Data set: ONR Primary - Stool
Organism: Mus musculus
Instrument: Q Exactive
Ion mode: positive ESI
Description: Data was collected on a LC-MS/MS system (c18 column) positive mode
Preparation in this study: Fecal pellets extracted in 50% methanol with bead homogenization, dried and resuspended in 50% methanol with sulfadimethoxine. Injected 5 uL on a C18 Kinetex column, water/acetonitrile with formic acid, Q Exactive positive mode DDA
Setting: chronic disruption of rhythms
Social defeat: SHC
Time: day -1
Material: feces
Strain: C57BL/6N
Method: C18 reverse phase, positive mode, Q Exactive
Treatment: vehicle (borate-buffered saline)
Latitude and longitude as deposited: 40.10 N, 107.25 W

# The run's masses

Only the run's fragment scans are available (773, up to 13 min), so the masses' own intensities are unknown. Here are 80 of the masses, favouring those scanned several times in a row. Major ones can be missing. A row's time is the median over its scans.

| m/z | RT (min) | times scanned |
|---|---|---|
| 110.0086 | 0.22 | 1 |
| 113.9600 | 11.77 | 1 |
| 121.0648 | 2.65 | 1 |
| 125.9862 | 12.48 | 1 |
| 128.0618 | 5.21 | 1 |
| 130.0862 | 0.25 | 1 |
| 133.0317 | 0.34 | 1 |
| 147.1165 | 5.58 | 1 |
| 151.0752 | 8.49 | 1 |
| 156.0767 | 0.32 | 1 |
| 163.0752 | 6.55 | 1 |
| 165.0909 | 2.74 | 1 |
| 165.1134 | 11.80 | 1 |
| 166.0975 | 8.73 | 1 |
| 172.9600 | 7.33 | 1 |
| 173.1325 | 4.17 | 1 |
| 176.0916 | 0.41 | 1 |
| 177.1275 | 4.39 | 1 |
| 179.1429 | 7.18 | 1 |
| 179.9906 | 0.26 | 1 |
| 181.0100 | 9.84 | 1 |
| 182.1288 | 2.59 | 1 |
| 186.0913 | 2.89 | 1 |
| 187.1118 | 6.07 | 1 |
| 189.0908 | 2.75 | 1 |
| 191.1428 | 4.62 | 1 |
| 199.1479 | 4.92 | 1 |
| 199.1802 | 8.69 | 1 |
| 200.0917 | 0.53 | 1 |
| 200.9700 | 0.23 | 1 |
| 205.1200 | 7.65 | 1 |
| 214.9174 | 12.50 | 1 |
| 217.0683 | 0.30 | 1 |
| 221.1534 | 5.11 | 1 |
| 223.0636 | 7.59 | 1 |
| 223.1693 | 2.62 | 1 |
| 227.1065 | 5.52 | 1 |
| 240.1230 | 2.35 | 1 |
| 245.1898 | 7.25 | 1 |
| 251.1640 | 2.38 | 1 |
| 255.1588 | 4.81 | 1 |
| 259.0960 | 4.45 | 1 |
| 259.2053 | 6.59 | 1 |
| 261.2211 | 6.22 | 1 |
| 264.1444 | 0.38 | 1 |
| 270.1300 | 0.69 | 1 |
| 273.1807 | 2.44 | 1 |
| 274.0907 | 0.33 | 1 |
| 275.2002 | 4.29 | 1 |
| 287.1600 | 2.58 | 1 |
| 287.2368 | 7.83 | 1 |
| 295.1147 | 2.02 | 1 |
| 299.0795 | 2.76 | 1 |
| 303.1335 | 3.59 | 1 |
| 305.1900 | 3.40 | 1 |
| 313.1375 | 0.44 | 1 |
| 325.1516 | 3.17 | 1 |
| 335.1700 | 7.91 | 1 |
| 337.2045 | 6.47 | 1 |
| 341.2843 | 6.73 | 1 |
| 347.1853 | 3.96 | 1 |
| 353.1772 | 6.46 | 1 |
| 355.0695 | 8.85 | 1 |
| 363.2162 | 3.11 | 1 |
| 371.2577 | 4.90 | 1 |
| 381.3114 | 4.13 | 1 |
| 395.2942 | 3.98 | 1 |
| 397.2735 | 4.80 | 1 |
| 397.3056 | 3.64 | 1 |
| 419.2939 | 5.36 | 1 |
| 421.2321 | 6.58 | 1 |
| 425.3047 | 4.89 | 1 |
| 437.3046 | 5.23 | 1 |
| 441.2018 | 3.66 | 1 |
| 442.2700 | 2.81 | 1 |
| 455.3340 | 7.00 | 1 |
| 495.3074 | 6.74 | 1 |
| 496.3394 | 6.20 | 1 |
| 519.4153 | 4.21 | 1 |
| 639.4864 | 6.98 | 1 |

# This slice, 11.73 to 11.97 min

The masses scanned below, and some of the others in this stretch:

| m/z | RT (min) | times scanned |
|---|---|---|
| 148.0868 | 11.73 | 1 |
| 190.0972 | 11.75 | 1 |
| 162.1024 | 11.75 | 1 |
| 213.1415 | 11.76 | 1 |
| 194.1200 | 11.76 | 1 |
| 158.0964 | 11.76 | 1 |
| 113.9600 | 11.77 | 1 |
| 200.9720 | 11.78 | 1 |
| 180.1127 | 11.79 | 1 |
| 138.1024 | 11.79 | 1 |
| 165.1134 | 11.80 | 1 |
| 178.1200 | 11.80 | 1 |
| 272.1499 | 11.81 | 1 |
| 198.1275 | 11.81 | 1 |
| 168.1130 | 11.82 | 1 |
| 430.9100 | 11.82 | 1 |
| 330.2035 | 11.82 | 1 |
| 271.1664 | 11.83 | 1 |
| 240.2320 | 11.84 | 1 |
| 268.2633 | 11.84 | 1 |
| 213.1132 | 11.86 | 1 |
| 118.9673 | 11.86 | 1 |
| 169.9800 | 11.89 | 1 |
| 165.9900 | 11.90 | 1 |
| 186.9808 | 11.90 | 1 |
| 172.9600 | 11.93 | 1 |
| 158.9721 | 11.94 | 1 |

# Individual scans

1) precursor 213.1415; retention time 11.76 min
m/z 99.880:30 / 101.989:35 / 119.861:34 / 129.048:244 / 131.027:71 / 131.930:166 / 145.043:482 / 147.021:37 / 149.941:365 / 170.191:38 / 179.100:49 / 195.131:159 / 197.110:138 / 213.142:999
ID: Losses from the precursor: H2O to 195.131. No confident formula. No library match.

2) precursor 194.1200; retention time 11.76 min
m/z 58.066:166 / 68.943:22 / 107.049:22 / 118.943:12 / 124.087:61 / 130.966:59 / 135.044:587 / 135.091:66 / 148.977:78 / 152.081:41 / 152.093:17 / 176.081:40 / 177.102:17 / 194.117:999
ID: Ion C11H16NO2+, likely [M+H]+ of C11H15NO2; structure open.
Peak formulas, by exact mass: 194.117 C11H16NO2+ precursor; 135.044 C8H7O2+ (loss of C3H9N); 58.066 C3H8N+ (loss of C8H8O2)

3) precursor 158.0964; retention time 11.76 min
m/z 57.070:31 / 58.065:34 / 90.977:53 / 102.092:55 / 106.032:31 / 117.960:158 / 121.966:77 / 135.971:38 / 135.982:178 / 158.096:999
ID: By mass alone: 57.070 C4H9+. No confident formula. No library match.

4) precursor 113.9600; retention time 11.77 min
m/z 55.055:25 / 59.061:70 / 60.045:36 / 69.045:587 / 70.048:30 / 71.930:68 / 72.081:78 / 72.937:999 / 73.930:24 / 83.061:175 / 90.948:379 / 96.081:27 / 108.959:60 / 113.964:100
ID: Likely inorganic or metal-containing ion. A better scan would help confirm this.

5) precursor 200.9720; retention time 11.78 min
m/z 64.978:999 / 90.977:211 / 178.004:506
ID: Likely inorganic or metal-containing ion. A better scan would help confirm this.

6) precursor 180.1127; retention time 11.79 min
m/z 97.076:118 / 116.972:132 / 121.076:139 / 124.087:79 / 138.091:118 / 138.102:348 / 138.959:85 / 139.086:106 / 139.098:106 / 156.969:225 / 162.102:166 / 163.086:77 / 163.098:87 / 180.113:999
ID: Ion formula C9H14N3O+; adduct and structure open.
Peak formulas, by exact mass: 180.113 C9H14N3O+ precursor; 163.086 C9H11N2O+ (loss of NH3); 162.102 C9H12N3+ (loss of H2O); 139.086 C7H11N2O+ (loss of C2H3N); 138.102 C7H12N3+ (loss of C2H2O); 138.091 C8H12NO+ (loss of CH2N2); 124.087 C6H10N3+ (loss of C3H4O); 121.076 C7H9N2+ (loss of C2H5NO); 97.076 C5H9N2+ (loss of C4H5NO)

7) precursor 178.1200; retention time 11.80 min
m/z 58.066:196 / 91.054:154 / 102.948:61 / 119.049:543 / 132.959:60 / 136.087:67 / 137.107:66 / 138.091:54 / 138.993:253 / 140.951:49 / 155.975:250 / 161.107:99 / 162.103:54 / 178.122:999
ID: By mass alone: 137.107 C8H13N2+, 136.087 C7H10N3+, 58.066 C3H8N+. No confident formula. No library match.

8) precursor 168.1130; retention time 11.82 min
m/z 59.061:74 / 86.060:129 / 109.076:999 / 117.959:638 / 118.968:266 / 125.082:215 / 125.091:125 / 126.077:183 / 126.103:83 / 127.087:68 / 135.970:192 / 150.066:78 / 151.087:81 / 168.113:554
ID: Ion C8H14N3O+, likely [M+H]+ of C8H13N3O; structure open.

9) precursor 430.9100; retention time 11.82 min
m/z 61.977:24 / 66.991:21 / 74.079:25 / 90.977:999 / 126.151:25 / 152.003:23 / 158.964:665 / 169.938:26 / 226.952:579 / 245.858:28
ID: Likely salt cluster ion.

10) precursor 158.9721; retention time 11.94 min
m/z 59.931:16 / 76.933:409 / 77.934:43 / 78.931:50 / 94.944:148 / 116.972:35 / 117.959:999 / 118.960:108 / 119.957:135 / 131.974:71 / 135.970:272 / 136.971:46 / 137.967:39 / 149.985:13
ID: Likely inorganic or metal-containing ion.

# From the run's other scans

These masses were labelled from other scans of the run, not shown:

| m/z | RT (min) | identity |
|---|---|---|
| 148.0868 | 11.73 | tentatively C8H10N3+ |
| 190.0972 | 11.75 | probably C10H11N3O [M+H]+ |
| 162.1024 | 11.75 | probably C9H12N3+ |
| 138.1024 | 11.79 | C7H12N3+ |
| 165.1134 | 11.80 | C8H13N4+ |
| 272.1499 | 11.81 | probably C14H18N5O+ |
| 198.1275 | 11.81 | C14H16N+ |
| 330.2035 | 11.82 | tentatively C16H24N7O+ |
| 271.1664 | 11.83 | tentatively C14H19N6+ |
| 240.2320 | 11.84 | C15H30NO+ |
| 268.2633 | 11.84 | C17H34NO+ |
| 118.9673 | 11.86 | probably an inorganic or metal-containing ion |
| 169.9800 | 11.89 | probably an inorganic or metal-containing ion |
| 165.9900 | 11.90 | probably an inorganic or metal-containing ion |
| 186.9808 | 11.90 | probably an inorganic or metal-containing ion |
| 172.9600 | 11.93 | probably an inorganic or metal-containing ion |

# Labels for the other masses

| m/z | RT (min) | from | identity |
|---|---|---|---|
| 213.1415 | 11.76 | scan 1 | unassigned |
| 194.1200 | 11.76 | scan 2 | probably C11H15NO2 [M+H]+ |
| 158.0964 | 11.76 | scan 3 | unassigned |
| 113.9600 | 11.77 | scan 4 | probably an inorganic or metal-containing ion |
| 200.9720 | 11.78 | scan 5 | probably an inorganic or metal-containing ion |
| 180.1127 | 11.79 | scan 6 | C9H14N3O+ |
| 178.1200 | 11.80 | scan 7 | unassigned |
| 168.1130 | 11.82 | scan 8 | probably C8H13N3O [M+H]+ |
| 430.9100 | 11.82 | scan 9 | probably a salt cluster ion |
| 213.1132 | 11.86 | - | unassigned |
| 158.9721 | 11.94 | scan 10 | probably an inorganic or metal-containing ion |